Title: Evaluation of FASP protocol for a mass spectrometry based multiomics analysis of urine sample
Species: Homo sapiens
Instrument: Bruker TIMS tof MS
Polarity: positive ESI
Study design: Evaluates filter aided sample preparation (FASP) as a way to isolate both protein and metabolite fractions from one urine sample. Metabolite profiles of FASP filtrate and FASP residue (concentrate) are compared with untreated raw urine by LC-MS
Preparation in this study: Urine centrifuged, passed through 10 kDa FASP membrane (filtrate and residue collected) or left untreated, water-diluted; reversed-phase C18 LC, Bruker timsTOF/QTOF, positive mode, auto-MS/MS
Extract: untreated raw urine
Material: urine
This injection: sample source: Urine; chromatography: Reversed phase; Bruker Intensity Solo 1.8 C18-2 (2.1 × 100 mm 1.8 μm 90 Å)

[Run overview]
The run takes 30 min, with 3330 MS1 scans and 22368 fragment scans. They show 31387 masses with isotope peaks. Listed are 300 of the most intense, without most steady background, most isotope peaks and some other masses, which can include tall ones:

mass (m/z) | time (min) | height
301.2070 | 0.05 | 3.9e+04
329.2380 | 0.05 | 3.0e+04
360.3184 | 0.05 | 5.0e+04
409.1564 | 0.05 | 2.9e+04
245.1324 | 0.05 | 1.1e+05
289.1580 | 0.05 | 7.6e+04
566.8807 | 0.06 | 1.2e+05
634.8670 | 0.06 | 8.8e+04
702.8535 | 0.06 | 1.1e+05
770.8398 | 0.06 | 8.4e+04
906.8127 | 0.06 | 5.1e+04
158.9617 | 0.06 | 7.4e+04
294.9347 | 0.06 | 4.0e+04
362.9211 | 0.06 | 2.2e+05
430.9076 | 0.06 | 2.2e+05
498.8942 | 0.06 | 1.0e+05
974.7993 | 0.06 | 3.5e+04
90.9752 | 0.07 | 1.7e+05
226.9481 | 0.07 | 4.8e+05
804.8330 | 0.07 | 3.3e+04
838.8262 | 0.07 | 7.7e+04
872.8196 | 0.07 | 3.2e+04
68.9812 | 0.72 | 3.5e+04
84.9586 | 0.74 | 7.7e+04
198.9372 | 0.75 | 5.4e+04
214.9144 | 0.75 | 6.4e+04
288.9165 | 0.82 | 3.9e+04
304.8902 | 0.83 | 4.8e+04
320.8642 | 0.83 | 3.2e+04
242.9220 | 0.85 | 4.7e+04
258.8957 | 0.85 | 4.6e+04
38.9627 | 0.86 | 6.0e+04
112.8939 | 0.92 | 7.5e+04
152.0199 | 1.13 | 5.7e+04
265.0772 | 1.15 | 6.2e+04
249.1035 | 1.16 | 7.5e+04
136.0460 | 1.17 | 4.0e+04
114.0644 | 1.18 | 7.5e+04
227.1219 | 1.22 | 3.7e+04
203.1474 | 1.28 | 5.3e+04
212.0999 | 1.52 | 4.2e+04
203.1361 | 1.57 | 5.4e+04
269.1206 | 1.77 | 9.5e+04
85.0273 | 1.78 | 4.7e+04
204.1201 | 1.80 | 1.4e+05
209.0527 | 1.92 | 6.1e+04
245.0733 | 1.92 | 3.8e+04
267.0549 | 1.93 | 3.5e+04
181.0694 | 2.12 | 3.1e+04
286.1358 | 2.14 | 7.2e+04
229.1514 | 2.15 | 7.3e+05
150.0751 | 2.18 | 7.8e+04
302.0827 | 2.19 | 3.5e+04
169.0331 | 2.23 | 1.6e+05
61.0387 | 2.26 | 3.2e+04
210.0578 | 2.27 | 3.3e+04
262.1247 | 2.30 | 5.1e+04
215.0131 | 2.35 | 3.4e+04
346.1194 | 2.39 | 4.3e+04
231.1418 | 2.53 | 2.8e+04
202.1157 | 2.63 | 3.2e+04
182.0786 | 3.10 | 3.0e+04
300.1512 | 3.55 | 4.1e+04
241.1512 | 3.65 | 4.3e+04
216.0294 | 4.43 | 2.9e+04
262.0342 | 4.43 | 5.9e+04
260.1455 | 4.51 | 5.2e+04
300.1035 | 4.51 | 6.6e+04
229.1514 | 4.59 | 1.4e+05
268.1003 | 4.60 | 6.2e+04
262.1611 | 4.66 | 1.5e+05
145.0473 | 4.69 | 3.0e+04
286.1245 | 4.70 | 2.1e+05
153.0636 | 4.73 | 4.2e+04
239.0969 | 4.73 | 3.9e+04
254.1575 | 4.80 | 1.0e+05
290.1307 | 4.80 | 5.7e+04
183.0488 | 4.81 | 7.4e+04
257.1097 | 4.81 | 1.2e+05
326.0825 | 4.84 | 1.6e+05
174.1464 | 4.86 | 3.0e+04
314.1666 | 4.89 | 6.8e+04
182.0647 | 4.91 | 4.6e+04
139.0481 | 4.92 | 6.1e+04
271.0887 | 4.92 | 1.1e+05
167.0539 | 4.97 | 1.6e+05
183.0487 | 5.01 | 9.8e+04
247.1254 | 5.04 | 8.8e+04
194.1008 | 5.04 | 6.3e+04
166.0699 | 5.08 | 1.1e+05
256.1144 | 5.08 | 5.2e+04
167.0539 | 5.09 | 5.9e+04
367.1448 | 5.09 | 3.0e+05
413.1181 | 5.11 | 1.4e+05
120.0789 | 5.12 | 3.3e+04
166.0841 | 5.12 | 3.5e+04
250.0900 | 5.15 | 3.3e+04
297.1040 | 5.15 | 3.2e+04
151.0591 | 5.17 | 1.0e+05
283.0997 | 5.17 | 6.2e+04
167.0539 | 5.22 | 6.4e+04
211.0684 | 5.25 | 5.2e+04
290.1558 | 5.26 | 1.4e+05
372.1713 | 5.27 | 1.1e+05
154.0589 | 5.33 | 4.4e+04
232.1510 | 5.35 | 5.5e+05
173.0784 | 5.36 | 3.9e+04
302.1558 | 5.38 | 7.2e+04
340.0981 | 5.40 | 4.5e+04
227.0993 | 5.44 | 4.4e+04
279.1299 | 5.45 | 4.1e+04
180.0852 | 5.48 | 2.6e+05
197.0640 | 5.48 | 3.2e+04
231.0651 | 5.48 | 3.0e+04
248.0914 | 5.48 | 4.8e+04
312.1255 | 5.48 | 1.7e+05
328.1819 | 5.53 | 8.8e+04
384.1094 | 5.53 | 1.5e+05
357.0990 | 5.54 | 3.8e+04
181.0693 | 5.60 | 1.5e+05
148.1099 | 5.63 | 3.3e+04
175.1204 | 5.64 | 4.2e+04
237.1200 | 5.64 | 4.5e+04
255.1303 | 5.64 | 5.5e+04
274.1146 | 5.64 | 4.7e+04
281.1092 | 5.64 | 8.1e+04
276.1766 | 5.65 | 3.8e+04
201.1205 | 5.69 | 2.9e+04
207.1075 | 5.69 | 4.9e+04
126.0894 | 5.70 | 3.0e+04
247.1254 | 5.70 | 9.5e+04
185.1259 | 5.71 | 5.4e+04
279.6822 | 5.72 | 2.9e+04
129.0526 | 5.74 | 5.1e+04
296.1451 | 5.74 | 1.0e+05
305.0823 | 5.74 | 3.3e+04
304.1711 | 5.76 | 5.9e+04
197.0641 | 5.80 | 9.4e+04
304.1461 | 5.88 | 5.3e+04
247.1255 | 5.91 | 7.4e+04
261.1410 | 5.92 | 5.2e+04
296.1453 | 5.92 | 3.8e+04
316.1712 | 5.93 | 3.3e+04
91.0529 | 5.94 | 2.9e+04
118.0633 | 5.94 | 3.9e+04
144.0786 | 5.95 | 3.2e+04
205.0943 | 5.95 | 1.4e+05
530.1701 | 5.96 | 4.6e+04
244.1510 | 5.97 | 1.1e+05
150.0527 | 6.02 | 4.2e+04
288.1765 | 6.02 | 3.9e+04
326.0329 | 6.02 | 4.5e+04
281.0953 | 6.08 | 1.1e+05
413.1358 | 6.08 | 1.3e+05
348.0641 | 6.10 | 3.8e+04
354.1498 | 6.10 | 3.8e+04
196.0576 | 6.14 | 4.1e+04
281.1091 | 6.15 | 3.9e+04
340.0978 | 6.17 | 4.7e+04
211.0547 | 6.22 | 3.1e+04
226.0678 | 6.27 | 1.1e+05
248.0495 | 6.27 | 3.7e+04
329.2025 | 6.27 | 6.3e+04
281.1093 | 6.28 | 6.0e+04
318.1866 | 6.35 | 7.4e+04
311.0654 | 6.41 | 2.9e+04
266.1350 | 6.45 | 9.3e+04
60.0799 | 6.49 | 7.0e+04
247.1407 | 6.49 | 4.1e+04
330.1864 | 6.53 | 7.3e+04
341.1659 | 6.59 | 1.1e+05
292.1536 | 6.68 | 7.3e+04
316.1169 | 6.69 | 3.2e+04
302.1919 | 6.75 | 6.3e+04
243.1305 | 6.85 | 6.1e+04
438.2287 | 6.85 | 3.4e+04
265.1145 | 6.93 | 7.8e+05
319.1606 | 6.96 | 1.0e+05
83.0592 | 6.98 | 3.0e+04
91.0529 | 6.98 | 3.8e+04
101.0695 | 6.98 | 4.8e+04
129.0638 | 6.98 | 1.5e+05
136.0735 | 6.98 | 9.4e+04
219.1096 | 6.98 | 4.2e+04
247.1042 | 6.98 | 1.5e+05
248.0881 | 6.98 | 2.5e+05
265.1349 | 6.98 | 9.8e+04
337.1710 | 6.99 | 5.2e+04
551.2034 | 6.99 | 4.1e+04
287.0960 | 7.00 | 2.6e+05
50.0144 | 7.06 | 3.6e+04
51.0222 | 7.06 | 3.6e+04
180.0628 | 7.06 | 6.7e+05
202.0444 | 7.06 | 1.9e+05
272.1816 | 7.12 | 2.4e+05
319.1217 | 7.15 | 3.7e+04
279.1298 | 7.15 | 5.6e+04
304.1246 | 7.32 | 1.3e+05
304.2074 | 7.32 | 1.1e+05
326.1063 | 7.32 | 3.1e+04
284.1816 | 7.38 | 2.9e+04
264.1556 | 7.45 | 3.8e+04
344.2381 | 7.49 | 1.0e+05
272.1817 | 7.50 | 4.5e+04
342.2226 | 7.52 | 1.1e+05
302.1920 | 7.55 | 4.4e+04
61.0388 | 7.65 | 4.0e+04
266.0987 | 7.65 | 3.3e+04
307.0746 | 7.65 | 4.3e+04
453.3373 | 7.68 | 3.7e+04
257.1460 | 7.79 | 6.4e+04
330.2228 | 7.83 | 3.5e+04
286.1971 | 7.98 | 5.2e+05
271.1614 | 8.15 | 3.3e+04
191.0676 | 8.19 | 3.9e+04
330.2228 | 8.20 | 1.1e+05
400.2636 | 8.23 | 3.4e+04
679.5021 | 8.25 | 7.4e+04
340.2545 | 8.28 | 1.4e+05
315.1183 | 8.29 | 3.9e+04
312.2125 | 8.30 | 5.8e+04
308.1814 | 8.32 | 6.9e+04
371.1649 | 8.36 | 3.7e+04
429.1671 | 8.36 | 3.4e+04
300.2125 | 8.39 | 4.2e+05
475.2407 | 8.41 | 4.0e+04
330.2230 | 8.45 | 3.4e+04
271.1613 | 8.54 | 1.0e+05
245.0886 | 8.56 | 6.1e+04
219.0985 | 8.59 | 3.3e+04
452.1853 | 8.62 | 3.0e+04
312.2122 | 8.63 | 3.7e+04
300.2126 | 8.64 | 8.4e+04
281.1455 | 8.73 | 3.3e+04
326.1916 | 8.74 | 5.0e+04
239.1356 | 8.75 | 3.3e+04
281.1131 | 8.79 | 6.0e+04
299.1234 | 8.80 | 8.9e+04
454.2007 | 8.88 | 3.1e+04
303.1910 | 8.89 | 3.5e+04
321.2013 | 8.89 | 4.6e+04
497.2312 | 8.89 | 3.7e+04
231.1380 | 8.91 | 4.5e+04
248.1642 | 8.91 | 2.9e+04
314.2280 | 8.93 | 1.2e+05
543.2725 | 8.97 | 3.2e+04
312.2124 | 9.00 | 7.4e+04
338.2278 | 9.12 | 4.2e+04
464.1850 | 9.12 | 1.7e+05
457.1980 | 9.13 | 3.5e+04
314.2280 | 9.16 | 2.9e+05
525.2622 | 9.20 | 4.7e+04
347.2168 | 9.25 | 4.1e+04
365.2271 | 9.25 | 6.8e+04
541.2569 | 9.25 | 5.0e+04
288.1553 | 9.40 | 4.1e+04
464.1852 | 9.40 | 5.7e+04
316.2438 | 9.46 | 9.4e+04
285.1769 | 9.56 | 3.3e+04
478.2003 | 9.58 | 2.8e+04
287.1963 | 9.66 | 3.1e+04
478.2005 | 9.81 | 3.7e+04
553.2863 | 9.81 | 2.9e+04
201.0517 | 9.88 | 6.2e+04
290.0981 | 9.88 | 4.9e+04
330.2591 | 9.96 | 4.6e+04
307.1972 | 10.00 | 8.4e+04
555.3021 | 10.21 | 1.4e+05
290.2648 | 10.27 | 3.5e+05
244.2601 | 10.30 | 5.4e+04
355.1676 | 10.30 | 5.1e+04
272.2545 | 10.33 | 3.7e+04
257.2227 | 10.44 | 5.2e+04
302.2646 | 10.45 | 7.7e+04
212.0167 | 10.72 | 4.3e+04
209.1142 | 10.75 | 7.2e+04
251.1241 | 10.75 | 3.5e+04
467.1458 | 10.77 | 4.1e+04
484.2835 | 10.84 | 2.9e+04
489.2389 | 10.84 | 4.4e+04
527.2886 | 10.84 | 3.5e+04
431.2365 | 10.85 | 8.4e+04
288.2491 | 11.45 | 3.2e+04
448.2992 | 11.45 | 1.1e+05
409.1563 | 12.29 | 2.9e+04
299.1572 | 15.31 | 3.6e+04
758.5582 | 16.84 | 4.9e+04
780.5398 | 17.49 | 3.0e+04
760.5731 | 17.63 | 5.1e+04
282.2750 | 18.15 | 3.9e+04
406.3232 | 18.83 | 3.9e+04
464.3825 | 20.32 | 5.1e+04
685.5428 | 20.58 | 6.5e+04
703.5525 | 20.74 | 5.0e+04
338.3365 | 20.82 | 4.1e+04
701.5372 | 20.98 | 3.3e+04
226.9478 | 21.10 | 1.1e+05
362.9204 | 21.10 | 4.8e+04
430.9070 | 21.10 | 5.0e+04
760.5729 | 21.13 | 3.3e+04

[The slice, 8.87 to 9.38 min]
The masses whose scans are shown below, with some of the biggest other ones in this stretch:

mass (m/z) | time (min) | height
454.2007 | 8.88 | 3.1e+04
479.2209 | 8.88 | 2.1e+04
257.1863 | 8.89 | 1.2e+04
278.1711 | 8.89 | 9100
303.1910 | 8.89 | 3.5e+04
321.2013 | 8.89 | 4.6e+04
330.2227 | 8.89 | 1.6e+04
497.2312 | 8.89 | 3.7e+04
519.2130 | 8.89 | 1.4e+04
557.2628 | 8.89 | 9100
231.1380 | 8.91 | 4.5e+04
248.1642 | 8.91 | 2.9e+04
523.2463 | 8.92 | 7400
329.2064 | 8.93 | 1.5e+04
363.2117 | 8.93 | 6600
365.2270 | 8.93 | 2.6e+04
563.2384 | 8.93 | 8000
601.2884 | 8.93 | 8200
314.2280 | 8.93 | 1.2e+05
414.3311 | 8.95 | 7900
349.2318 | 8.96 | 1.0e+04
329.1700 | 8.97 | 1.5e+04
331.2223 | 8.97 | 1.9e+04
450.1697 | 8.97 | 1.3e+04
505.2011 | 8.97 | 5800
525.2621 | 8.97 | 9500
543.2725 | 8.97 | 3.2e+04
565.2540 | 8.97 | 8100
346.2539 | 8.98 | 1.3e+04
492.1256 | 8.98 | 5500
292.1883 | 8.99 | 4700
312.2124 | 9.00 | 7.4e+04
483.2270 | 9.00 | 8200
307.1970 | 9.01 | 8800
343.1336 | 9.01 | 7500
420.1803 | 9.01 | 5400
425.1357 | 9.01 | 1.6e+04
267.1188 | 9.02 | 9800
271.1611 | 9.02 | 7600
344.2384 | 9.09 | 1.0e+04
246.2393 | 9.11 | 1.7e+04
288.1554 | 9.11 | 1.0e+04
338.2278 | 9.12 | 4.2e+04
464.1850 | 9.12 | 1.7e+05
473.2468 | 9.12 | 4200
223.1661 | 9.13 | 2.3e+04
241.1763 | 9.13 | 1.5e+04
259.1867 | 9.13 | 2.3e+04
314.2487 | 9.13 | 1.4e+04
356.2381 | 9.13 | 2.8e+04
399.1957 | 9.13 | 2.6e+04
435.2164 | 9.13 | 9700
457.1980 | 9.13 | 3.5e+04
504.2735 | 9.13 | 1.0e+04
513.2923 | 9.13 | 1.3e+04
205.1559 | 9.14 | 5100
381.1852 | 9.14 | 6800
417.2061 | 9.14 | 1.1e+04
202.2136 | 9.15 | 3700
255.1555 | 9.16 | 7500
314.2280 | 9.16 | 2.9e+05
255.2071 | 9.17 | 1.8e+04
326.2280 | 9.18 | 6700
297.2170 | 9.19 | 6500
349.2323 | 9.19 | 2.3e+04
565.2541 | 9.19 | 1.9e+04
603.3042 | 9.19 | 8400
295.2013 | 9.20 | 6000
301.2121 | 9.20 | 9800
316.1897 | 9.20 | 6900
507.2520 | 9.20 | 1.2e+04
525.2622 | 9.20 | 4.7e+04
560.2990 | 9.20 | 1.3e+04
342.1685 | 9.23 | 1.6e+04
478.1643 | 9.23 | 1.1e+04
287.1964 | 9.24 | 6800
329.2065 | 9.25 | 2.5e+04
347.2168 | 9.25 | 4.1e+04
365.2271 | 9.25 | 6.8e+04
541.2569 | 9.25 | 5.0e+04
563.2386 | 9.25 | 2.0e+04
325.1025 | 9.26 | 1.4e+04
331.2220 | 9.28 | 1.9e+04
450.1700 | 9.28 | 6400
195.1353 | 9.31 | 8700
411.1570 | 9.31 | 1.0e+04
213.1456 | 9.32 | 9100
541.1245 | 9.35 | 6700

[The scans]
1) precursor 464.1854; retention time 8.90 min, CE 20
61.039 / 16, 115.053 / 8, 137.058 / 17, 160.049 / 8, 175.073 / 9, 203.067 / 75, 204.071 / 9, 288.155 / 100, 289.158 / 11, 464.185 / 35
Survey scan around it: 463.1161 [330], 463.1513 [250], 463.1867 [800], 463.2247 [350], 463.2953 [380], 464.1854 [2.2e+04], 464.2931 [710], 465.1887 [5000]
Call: Composition C23H30NO9+; not identified further. Class: Organooxygen compounds.
Peaks: m/z 115.053 C9H7+ | m/z 137.058 C8H9O2+ | m/z 175.073 C11H11O2+ | m/z 203.067 C12H11O3+ | m/z 464.185 precursor

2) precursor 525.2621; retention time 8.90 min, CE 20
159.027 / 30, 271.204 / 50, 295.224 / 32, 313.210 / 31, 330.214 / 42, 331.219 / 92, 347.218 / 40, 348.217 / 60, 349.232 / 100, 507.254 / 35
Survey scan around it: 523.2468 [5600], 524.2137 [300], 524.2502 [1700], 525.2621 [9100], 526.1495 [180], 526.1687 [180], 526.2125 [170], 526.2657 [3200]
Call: Ion formula probably C27H41O10+. This scan alone may not settle the call.
Candidates, with the chance of each: CC12CC(=O)C3C(CCC4CC(O)CCC43C)C1CCC2C(=O)COC1OC(C(=O)O)C(O)C(O)C1O as [M+H]+: 0.07 | CC12CC(=O)C3C(CCC4CC(OC5OC(C(=O)O)C(O)C(O)C5O)CCC43C)C1CCC2C(=O)CO as [M+H]+: 0.06 | Cortolone-3-glucuronide, CC12CC(OC3OC(C(=O)O)C(O)C(O)C3O)CCC1CCC1C2C(=O)CC2(C)C1CCC2(O)C(O)CO as [M+H-H2O]+: 0.04 | something else: 0.83
Peaks: m/z 159.027 C6H7O5+ | m/z 271.204 C19H27O+ | m/z 295.224 C18H31O3+ | m/z 347.218 C21H31O4+ loss of C6H10O6 | m/z 349.232 C21H33O4+ loss of C6H8O6 | m/z 507.254 C27H39O9+ loss of H2O

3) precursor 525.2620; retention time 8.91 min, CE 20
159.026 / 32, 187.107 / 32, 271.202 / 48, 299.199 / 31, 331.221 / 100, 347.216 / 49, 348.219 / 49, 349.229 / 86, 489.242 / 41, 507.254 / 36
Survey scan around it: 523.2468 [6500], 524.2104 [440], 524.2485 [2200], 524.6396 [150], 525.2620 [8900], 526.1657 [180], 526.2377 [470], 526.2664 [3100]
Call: Ion formula probably C27H41O10+. This scan alone may not settle the call.

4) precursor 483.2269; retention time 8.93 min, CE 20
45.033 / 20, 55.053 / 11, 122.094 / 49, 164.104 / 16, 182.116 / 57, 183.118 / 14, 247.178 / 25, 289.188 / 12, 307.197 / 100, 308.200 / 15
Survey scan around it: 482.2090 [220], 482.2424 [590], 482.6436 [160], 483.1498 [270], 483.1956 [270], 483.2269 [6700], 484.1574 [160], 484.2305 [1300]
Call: Precursor loses C6H8O6 to 307.197. Fragments with one fitting formula: 55.053 C4H7+, 45.033 C2H5O+.

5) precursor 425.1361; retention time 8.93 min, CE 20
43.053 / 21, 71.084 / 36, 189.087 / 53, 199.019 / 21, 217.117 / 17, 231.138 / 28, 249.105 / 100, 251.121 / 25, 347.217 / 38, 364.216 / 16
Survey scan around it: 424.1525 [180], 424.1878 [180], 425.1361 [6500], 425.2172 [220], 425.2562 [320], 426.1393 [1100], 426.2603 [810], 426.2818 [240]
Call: Ion formula probably C18H26NaO10+. This scan alone may not settle the call.
Peaks: m/z 43.053 C3H7+ | m/z 71.084 C5H11+ | m/z 189.087 C10H14NaO2+ | m/z 217.117 C12H18NaO2+ | m/z 231.138 C15H19O2+ loss of C3H7NaO8 | m/z 249.105 C12H18NaO4+ loss of C6H8O6

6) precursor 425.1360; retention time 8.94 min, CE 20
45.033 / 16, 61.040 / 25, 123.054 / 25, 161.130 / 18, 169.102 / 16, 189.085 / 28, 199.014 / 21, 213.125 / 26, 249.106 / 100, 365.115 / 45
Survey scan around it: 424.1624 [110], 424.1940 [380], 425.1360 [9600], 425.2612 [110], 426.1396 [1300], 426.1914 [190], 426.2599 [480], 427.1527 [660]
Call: Ion formula probably C18H26NaO10+. This scan alone may not settle the call.
Peaks: m/z 45.033 C2H5O+ | m/z 249.106 C12H18NaO4+ loss of C6H8O6 | m/z 365.115 C16H22NaO8+ loss of C2H4O2

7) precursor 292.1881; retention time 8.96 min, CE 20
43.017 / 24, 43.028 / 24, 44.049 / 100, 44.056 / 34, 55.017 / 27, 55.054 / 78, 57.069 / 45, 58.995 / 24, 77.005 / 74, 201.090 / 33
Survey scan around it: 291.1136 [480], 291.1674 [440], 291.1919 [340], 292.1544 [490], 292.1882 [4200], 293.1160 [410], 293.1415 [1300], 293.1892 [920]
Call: Fragments with one fitting formula: 57.069 C4H9+, 55.054 C4H7+, 55.017 C3H3O+, 44.049 C2H6N+, 43.017 C2H3O+.

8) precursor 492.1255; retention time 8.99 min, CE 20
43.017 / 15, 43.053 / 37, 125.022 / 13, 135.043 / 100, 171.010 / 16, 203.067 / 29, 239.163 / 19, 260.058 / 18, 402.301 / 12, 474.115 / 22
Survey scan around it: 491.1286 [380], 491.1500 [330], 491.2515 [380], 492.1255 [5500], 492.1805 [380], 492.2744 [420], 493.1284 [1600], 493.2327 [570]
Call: Tentative formulas, best first: C21H27NNaO9S+, score 0.32. Precursor loses H2O to 474.115. Fragments with one fitting formula: 43.053 C3H7+, 43.017 C2H3O+.

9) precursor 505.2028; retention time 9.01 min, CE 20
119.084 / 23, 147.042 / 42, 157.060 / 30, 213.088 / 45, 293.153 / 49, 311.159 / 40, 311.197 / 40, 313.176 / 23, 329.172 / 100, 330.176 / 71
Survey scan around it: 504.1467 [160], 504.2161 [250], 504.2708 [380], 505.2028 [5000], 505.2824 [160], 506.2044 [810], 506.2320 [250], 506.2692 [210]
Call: Ion formula probably C26H33O10+. This scan alone may not settle the call.
Peaks: m/z 119.084 C9H11+ | m/z 147.042 C9H7O2+ | m/z 213.088 C14H13O2+ | m/z 293.153 C20H21O2+ | m/z 311.159 C20H23O3+ loss of C6H10O7 | m/z 311.197 C21H27O2+ loss of C5H6O8 | m/z 313.176 C20H25O3+ loss of C6H8O7 | m/z 329.172 C20H25O4+ loss of C6H8O6

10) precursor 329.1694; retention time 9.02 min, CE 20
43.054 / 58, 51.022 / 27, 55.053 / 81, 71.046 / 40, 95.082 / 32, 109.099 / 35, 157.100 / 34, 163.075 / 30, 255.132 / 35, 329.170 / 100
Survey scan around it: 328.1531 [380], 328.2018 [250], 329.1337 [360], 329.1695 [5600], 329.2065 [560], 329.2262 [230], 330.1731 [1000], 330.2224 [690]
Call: Fragments with one fitting formula: 55.053 C4H7+, 43.054 C3H7+.

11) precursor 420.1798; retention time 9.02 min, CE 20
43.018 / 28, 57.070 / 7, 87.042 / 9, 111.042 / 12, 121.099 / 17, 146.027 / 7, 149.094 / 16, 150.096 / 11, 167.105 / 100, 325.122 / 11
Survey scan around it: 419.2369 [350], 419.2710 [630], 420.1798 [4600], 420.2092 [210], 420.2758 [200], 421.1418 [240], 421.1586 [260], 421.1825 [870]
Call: Ion formula probably C18H30NO10+. This scan alone may not settle the call.
Peaks: m/z 43.018 C2H3O+ | m/z 57.070 C4H9+ | m/z 87.042 C4H7O2+ | m/z 111.042 C6H7O2+ | m/z 121.099 C9H13+ | m/z 149.094 C10H13O+ | m/z 167.105 C10H15O2+

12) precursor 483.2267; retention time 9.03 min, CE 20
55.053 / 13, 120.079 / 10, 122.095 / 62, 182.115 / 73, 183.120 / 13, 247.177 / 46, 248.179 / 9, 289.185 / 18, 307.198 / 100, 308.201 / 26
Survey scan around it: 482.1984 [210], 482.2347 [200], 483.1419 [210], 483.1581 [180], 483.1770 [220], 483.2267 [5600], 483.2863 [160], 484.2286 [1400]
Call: Tentative formulas, best first: C27H35N2O4S+, score 0.15. Precursor loses C6H8O6 to 307.198. Fragments with one fitting formula: 55.053 C4H7+.

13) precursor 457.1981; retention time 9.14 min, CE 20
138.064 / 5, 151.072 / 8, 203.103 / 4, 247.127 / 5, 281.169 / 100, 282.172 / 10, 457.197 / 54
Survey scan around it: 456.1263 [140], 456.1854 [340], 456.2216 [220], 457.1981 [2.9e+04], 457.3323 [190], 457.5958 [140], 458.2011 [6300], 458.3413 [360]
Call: Ion formula probably C20H34NaO10+.
Peaks: m/z 151.072 C7H12NaO2+ | m/z 203.103 C11H16NaO2+ | m/z 247.127 C13H20NaO3+ | m/z 281.169 C14H26NaO4+ loss of C6H8O6 | m/z 457.197 precursor

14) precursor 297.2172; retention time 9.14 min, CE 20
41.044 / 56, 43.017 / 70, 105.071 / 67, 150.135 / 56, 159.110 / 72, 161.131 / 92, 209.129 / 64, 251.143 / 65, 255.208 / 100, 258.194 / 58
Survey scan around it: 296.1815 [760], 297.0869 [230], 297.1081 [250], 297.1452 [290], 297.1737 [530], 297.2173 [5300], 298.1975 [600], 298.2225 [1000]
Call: Ion formula probably C21H29O+. This scan alone may not settle the call. Much of the strong signal is not assigned to this ion.

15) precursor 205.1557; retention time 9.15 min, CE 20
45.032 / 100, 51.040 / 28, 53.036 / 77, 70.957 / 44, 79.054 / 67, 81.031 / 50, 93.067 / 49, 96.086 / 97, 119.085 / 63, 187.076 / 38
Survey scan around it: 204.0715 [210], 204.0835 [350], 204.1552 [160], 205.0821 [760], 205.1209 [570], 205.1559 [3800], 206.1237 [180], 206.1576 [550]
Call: Composition C14H21O+; not identified further. This scan alone may not settle the call. Much of the strong signal is not assigned to this ion.

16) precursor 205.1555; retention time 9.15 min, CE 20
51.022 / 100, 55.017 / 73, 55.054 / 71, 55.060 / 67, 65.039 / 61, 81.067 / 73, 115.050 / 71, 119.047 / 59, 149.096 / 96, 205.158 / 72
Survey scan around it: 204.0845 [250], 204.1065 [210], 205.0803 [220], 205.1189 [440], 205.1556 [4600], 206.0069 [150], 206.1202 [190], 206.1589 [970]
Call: Ion formula probably C14H21O+. This scan alone may not settle the call.
Candidates for C14H20O [M+H]+, with the chance of each: 2-Benzylidene-1-heptanol, CCCCCC(=Cc1ccccc1)CO: 0.09 | 5-pentyltricyclo[4.3.0.01,4]non-2-en-7-one, CCCCCC1C2C=CC23CCC(=O)C13: 0.03 | something else: 0.88
Peaks: m/z 51.022 C4H3+ loss of C10H18O | m/z 55.017 C3H3O+ loss of C11H18 | m/z 55.054 C4H7+ loss of C10H14O | m/z 65.039 C5H5+ loss of C9H16O | m/z 119.047 C8H7O+ loss of C6H14 | m/z 149.096 C10H13O+ loss of C4H8 | m/z 205.158 precursor

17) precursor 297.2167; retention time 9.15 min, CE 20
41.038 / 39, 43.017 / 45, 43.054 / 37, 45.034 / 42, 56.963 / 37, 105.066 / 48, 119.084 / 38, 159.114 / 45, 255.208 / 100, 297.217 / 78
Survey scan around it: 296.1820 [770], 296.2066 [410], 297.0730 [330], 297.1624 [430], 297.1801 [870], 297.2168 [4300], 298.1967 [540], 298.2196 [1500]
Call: Ion formula probably C21H29O+. This scan alone may not settle the call.
Peaks: m/z 41.038 C3H5+ | m/z 43.017 C2H3O+ | m/z 43.054 C3H7+ | m/z 45.034 C2H5O+ | m/z 119.084 C9H11+ loss of C12H18O | m/z 159.114 C12H15+ loss of C9H14O | m/z 255.208 C19H27+ loss of C2H2O | m/z 297.217 precursor

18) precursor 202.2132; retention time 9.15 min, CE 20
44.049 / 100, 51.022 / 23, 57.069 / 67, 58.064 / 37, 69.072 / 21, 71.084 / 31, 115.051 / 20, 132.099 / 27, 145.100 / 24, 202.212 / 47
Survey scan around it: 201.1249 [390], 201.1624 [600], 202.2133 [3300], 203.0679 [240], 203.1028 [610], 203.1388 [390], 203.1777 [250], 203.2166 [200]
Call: Likely formula C12H27NO ([M+H]+, ion C12H28NO+). This scan alone may not settle the call.
Peaks: m/z 44.049 C2H6N+ loss of C10H22O | m/z 57.069 C4H9+ loss of C8H19NO | m/z 58.064 C3H8N+ loss of C9H20O | m/z 71.084 C5H11+ loss of C7H17NO

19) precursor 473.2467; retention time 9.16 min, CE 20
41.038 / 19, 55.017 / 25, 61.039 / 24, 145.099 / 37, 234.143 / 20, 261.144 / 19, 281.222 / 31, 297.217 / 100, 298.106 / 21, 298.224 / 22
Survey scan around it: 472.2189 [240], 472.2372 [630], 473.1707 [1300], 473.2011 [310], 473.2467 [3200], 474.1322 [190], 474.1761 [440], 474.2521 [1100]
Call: Ion formula probably C27H37O7+. This scan alone may not settle the call.
Peaks: m/z 41.038 C3H5+ | m/z 55.017 C3H3O+ | m/z 145.099 C11H13+ | m/z 261.144 C16H21O3+ | m/z 281.222 C21H29+ loss of C6H8O7 | m/z 297.217 C21H29O+ loss of C6H8O6

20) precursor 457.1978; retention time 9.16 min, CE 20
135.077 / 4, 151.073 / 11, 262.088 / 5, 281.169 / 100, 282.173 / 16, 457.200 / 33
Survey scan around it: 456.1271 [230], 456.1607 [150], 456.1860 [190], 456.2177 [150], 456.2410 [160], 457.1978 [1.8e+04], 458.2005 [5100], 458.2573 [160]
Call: Precursor loses C6H8O6 to 281.169.

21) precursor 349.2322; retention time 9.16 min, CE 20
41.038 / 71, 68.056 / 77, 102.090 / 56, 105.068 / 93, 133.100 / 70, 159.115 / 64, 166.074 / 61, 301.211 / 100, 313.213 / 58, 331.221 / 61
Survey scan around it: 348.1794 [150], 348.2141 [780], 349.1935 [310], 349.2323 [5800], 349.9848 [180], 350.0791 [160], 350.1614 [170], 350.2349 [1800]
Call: Composition C21H33O4+; not identified further. This scan alone may not settle the call.

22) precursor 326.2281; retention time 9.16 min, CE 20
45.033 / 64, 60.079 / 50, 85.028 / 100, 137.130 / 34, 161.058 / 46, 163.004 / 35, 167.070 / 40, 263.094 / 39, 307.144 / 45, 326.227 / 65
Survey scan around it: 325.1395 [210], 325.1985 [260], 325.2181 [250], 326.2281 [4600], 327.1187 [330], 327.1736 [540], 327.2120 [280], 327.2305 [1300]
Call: Fragments with one fitting formula: 60.079 C3H10N+, 45.033 C2H5O+.

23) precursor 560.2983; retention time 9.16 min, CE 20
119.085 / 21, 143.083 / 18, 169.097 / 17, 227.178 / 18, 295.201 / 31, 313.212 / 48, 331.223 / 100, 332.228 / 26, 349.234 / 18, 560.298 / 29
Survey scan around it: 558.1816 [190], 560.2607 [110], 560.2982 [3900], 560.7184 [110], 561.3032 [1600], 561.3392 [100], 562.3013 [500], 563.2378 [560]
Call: Ion formula probably C27H46NO11+. Another ion of the same compound would help confirm this.
Peaks: m/z 119.085 C9H11+ | m/z 143.083 C11H11+ | m/z 227.178 C17H23+ | m/z 295.201 C21H27O+ | m/z 331.223 C21H31O3+ | m/z 349.234 C21H33O4+ | m/z 560.298 precursor

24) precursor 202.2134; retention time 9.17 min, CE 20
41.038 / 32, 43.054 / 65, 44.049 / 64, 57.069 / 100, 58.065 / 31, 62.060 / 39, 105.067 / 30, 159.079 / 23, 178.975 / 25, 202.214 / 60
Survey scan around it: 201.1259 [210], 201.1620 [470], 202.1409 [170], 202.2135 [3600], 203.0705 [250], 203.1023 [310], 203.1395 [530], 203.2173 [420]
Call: Ion formula probably C12H28NO+.
Peaks: m/z 41.038 C3H5+ | m/z 43.054 C3H7+ loss of C9H21NO | m/z 44.049 C2H6N+ loss of C10H22O | m/z 57.069 C4H9+ loss of C8H19NO | m/z 58.065 C3H8N+ loss of C9H20O | m/z 62.060 C2H8NO+ loss of C10H20 | m/z 202.214 precursor

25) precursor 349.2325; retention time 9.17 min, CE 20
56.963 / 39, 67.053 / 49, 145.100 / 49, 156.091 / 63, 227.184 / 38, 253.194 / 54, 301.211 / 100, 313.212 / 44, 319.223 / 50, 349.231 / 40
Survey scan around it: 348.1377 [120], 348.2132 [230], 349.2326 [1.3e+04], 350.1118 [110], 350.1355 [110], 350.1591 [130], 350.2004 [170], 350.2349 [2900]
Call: Comes out with scan 23, whose fragments include this mass, so it may be a piece formed before the scan. Without that clue: Composition C21H33O4+; not identified further. This scan alone may not settle the call.
Candidates for C21H32O4 [M+H]+, with the chance of each: Alfadolone, CC12CC(=O)C3C(CCC4CC(O)CCC43C)C1CCC2C(=O)CO: 0.29 | CC(=O)C1(O)CCC2C3CCC4CC(O)CCC4(C)C3C(=O)CC21C: 0.15 | 5beta-dihydrocorticosterone, CC12CC(O)C3C(CCC4CC(=O)CCC43C)C1CCC2C(=O)CO: 0.12 | something else: 0.44
Peaks: m/z 67.053 C5H7+ | m/z 145.100 C11H13+ | m/z 253.194 C19H25+ | m/z 313.212 C21H29O2+ loss of 2 H2O | m/z 319.223 C20H31O3+ loss of CH2O

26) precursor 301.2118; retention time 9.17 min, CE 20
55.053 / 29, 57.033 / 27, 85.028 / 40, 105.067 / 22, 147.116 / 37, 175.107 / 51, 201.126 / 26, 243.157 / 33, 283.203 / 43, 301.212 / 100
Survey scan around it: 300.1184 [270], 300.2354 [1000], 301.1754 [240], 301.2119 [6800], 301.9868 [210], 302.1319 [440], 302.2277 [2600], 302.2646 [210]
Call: Elutes with scan 21, whose fragments include this mass, so it may be a piece formed before the scan. Going by this scan only: Composition C20H29O2+; not identified further. This scan alone may not settle the call.

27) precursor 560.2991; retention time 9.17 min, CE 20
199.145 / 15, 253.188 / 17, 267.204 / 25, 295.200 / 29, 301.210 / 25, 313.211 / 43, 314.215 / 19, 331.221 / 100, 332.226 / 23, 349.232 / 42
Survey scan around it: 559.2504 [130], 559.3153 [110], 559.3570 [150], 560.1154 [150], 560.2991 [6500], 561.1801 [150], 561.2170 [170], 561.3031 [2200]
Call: Ion formula probably C27H46NO11+. Another ion of the same compound would help confirm this.
Peaks: m/z 331.221 C21H31O3+ | m/z 349.232 C21H33O4+

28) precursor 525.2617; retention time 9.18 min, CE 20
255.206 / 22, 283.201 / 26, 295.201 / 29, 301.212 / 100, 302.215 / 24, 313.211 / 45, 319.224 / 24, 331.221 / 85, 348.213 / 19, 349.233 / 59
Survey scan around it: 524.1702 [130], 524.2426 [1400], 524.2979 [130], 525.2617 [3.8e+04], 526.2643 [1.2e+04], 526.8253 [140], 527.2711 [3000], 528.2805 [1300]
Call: Appears at about the same time as scan 23, and the two masses fit one molecule, C27H42O11, as [M+NH4]+ there and [M+H-H2O]+ here. So this ion is probably C27H41O10+.
Peaks: m/z 255.206 C19H27+ | m/z 283.201 C20H27O+ | m/z 295.201 C21H27O+ | m/z 301.212 C20H29O2+ | m/z 313.211 C21H29O2+ | m/z 319.224 C20H31O3+ | m/z 331.221 C21H31O3+ loss of C6H10O7 | m/z 349.233 C21H33O4+ loss of C6H8O6

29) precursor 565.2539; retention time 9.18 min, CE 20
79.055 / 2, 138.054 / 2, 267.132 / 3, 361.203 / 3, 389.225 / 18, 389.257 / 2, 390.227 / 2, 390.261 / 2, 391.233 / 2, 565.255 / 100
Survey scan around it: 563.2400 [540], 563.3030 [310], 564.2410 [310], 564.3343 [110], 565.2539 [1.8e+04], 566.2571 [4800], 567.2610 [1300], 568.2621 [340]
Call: Comes out with scan 23, and together they fit one molecule, C27H42O11, as [M+NH4]+ there and [M+Na]+ here. That would make the ion C27H42NaO11+.
Peaks: m/z 79.055 C6H7+ | m/z 267.132 C16H20NaO2+ | m/z 361.203 C21H29O5+ | m/z 389.225 C21H34NaO5+ loss of C6H8O6 | m/z 391.233 C19H35O8+ loss of C8H7NaO3 | m/z 565.255 precursor

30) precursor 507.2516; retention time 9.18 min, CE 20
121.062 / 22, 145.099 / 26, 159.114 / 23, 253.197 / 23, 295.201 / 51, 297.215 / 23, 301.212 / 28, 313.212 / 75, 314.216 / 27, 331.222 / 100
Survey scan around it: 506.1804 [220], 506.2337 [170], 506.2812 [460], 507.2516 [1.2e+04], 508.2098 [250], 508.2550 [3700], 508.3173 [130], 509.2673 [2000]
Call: Ion formula probably C27H39O9+. Another ion of the same compound would help confirm this.
Peaks: m/z 145.099 C11H13+ | m/z 253.197 C19H25+ | m/z 295.201 C21H27O+ | m/z 301.212 C20H29O2+ | m/z 313.212 C21H29O2+ loss of C6H10O7 | m/z 331.222 C21H31O3+ loss of C6H8O6

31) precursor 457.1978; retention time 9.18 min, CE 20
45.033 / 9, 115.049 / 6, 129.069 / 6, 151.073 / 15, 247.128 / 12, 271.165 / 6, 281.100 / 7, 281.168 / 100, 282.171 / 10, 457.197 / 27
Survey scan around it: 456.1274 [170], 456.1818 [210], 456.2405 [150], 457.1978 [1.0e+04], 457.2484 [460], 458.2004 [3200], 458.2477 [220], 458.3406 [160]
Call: Precursor loses C6H8O6 to 281.168. Fragments with one fitting formula: 45.033 C2H5O+.

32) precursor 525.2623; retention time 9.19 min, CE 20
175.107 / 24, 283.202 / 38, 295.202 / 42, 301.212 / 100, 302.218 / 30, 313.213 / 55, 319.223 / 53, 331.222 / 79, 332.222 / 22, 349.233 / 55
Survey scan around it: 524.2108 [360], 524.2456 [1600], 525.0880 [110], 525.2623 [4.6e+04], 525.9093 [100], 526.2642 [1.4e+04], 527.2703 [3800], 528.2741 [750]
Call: Comes out with scan 23, and the two masses fit one molecule, C27H42O11, as [M+NH4]+ there and [M+H-H2O]+ here. The ion is then C27H41O10+.
Candidates for C27H40O10 [M+H]+, with the chance of each: CC12CC(=O)C3C(CCC4CC(O)CCC43C)C1CCC2C(=O)COC1OC(C(=O)O)C(O)C(O)C1O: 0.08 | CC12CC(=O)C3C(CCC4CC(OC5OC(C(=O)O)C(O)C(O)C5O)CCC43C)C1CCC2C(=O)CO: 0.07 | CC12CCC(=O)CC1CCC1C2CCC2(C)C1CCC2(O)C(=O)COC1OC(C(=O)O)C(O)C(O)C1O (in silico): 0.03 | something else: 0.82
Peaks: m/z 283.202 C20H27O+ | m/z 295.202 C21H27O+ | m/z 301.212 C20H29O2+ | m/z 313.213 C21H29O2+ | m/z 319.223 C20H31O3+ | m/z 331.222 C21H31O3+ loss of C6H10O7 | m/z 349.233 C21H33O4+ loss of C6H8O6

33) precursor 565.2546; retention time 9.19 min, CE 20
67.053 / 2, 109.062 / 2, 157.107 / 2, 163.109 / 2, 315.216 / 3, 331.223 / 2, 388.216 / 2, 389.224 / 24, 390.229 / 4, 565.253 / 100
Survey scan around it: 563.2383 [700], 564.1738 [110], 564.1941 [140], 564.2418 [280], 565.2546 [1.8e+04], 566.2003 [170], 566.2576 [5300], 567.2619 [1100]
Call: Elutes with scan 23, and together they fit one molecule, C27H42O11, as [M+NH4]+ there and [M+Na]+ here. That would make the ion C27H42NaO11+.
Peaks: m/z 109.062 C5H10NaO+ | m/z 389.224 C21H34NaO5+ loss of C6H8O6 | m/z 565.253 precursor

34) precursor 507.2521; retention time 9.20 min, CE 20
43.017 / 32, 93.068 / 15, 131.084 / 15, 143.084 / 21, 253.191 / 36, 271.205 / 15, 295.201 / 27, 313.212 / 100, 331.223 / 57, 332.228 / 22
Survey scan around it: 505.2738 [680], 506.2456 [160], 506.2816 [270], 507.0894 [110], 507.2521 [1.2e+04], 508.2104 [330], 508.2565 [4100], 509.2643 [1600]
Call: Elutes with scan 32, and the two masses fit one molecule, C27H40O10, as [M+H]+ there and [M+H-H2O]+ here. So this ion is probably C27H39O9+.
Peaks: m/z 43.017 C2H3O+ | m/z 93.068 C7H9+ | m/z 131.084 C10H11+ | m/z 143.084 C11H11+ | m/z 253.191 C19H25+ | m/z 271.205 C19H27O+ | m/z 295.201 C21H27O+ | m/z 313.212 C21H29O2+ loss of C6H10O7 | m/z 331.223 C21H31O3+ loss of C6H8O6

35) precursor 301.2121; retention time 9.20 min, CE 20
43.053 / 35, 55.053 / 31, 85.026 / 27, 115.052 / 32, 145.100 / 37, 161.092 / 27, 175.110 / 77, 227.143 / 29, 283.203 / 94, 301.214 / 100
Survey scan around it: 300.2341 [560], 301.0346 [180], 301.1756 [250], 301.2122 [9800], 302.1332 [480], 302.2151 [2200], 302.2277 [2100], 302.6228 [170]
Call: Comes out with scan 32, which has this ion among its fragments, so it may be a piece formed before the scan. From this scan alone: Composition C20H29O2+; not identified further. This scan alone may not settle the call.
Candidates for C20H28O2 [M+H]+, with the chance of each: 11-cis-3-hydroxyretinal, CC(C=CC=C(C)C=CC1=C(C)CC(O)CC1(C)C)=CC=O: 0.21 | Oryzalexin C, C=CC1(C)C=C2C(=O)CC3C(C)(C)C(=O)CCC3(C)C2CC1: 0.10 | C=C1C(=O)C2CC3=C(C1C2)C1(C)C(O)CCC(C)(C)C1CC3: 0.04 | C=C1CC23CCC4C(C)(C)CCC(O)C4(C)C2=CC(=O)C1C3: 0.03 | something else: 0.62
Peaks: m/z 43.053 C3H7+ | m/z 55.053 C4H7+ | m/z 115.052 C9H7+ loss of C11H22O2 | m/z 145.100 C11H13+ loss of C9H16O2 | m/z 175.110 C12H15O+ loss of C8H14O | m/z 227.143 C16H19O+ loss of C4H10O | m/z 283.203 C20H27O+ loss of H2O | m/z 301.214 precursor

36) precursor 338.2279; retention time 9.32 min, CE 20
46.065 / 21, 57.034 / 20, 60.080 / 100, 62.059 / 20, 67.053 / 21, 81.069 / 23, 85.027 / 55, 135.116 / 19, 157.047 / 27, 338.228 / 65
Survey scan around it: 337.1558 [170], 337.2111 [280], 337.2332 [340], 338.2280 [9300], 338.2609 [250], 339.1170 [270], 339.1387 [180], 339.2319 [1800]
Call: Likely formula C19H31NO4 ([M+H]+, ion C19H32NO4+). This scan alone may not settle the call.
Peaks: m/z 46.065 C2H8N+ | m/z 57.034 C3H5O+ | m/z 60.080 C3H10N+ | m/z 62.059 C2H8NO+ | m/z 67.053 C5H7+ | m/z 81.069 C6H9+ | m/z 85.027 C4H5O2+ | m/z 135.116 C10H15+ | m/z 157.047 C7H9O4+ loss of C12H23N | m/z 338.228 precursor

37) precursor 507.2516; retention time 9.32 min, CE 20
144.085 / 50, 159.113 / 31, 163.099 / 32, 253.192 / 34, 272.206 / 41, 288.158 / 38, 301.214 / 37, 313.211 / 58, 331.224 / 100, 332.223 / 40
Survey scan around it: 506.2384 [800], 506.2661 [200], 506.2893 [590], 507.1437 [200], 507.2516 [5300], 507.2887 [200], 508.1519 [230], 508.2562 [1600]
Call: Elutes with scan 32, and the two masses fit one molecule, C27H40O10, as [M+H]+ there and [M+H-H2O]+ here. So this ion is probably C27H39O9+.

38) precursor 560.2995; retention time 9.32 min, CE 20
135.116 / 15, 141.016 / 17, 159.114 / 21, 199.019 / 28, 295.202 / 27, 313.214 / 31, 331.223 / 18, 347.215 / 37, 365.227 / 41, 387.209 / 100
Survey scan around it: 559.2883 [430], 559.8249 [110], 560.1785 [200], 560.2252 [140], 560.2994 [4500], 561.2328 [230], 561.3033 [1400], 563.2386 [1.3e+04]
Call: Ion formula probably C27H46NO11+. Class: Steroids and steroid derivatives. This scan alone may not settle the call.
Peaks: m/z 135.116 C10H15+ | m/z 141.016 C6H5O4+ | m/z 295.202 C21H27O+ | m/z 331.223 C21H31O3+ | m/z 365.227 C21H33O5+ loss of C6H13NO6

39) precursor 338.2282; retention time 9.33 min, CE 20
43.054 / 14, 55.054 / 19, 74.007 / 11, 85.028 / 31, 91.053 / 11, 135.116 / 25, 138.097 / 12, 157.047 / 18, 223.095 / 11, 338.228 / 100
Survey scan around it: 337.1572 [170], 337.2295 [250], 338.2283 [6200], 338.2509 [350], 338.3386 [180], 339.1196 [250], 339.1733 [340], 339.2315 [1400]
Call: Likely formula C19H31NO4 ([M+H]+, ion C19H32NO4+). This scan alone may not settle the call.
Peaks: m/z 43.054 C3H7+ | m/z 55.054 C4H7+ | m/z 85.028 C4H5O2+ | m/z 91.053 C7H7+ | m/z 135.116 C10H15+ | m/z 157.047 C7H9O4+ loss of C12H23N | m/z 223.095 C12H15O4+ loss of C7H17N | m/z 338.228 precursor

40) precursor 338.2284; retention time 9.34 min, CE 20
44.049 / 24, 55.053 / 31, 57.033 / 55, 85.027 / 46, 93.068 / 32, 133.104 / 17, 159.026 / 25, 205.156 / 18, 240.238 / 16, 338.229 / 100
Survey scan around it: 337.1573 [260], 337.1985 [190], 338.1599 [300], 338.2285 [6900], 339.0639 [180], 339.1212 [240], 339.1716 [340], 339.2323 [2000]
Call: Likely formula C19H31NO4 ([M+H]+, ion C19H32NO4+). This scan alone may not settle the call.
Peaks: m/z 44.049 C2H6N+ | m/z 55.053 C4H7+ | m/z 57.033 C3H5O+ | m/z 85.027 C4H5O2+ | m/z 93.068 C7H9+ | m/z 205.156 C14H21O+ loss of C5H11NO3 | m/z 338.229 precursor

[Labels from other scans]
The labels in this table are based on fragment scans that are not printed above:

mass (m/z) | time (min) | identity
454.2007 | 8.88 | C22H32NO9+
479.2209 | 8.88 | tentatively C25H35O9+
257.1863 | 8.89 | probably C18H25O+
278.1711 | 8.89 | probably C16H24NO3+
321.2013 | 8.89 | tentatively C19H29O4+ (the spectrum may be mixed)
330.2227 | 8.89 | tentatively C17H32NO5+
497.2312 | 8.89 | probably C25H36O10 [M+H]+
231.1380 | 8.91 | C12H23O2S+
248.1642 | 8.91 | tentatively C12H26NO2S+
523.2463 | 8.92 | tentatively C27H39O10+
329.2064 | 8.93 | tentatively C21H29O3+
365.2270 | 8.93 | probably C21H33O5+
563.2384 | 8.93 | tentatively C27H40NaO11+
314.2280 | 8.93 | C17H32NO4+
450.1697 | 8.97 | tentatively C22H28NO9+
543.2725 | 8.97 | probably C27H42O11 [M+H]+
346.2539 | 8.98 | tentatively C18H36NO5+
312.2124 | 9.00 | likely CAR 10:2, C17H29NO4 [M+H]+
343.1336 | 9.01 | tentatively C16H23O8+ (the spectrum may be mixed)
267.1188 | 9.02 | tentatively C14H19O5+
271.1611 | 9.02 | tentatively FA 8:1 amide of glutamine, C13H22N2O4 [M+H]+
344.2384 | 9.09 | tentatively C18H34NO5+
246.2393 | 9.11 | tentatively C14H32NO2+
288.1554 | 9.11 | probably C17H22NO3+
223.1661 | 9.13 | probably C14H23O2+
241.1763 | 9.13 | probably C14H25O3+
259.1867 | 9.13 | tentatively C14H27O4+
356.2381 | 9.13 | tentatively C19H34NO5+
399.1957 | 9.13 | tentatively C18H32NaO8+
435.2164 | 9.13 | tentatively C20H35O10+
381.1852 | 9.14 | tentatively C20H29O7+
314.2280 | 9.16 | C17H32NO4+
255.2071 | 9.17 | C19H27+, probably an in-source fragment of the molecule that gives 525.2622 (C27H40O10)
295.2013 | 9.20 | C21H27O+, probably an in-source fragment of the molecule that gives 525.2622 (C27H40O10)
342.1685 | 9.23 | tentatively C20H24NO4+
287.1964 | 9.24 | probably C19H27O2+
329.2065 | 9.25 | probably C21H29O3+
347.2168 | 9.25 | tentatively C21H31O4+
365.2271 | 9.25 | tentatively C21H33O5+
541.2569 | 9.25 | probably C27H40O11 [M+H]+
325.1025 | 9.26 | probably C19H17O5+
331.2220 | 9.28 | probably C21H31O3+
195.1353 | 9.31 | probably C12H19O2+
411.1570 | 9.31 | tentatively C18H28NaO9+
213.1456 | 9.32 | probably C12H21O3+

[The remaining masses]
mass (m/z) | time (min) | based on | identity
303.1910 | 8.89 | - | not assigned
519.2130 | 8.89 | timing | probably [M+Na]+ of the molecule that gives 497.2312 (C25H36O10)
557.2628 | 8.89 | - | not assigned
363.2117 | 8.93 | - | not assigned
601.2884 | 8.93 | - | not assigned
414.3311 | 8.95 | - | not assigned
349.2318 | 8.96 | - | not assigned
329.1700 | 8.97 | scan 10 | not assigned
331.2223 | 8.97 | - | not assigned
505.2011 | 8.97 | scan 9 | tentatively C26H33O10+
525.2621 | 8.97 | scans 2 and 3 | tentatively C27H41O10+
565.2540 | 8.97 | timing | probably [M+Na]+ of the molecule that gives 543.2725 (C27H42O11)
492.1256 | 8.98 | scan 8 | not assigned
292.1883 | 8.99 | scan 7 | not assigned
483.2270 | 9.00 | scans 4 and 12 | not assigned
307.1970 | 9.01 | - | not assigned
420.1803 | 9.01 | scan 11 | tentatively C18H30NO10+
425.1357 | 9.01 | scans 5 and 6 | tentatively C18H26NaO10+
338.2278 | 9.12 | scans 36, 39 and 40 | probably C19H31NO4 [M+H]+
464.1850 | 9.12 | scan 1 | C23H30NO9+
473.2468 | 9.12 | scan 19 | tentatively C27H37O7+
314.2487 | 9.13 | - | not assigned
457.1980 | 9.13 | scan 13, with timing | probably [M+Na]+ of the molecule that gives 435.2164 (tentatively C20H34O10)
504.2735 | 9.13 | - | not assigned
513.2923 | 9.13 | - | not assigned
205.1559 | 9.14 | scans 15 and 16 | probably C14H21O+ (the spectrum may be mixed)
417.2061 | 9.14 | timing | probably [M+H-H2O]+ of the molecule that gives 435.2164 (tentatively C20H34O10)
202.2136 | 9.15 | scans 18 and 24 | probably C12H27NO [M+H]+
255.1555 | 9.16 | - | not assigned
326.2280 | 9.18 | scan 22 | not assigned
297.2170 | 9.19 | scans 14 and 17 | tentatively C21H29O+ (the spectrum may be mixed)
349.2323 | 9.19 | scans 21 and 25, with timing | C21H33O4+, probably an in-source fragment of the molecule that gives 525.2622 (C27H40O10)
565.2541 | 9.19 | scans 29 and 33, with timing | probably [M+Na]+ of the molecule that gives 560.2990 (tentatively C27H42O11)
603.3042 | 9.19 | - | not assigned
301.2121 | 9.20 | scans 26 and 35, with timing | C20H29O2+, probably an in-source fragment of the molecule that gives 525.2622 (C27H40O10)
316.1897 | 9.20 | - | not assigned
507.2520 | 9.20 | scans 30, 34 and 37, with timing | probably [M+H-H2O]+ of the molecule that gives 525.2622 (C27H40O10)
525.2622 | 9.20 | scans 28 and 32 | probably C27H40O10 [M+H]+
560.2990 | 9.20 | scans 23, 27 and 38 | tentatively C27H46NO11+, which with 565.2541 fits [M+NH4]+ of C27H42O11
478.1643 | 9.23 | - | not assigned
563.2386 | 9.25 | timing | probably [M+Na]+ of the molecule that gives 541.2569 (C27H40O11)
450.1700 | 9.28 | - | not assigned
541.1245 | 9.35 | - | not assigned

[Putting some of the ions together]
- At 8.89 min, 2 masses probably come from one molecule, C25H36O10: 497.2312 [M+H]+ and 519.2130 [M+Na]+.
- At 8.97 min, 2 masses probably come from one molecule, C27H42O11: 543.2725 [M+H]+ and 565.2540 [M+Na]+.
- At 9.13 min, 3 masses probably come from one molecule, C20H34O10: 435.2164 [M+H]+, 457.1980 [M+Na]+ and 417.2061 [M+H-H2O]+.
- At 9.20 min, 6 masses probably come from one molecule, C27H40O10: 525.2622 [M+H]+, 507.2520 [M+H-H2O]+, 255.2071 fragment, 295.2013 fragment, 301.2121 fragment and 349.2323 fragment.
- At 9.20 min, 2 masses probably come from one molecule, C27H42O11: 560.2990 [M+NH4]+ and 565.2541 [M+Na]+.
- At 9.25 min, 2 masses probably come from one molecule, C27H40O11: 541.2569 [M+H]+ and 563.2386 [M+Na]+.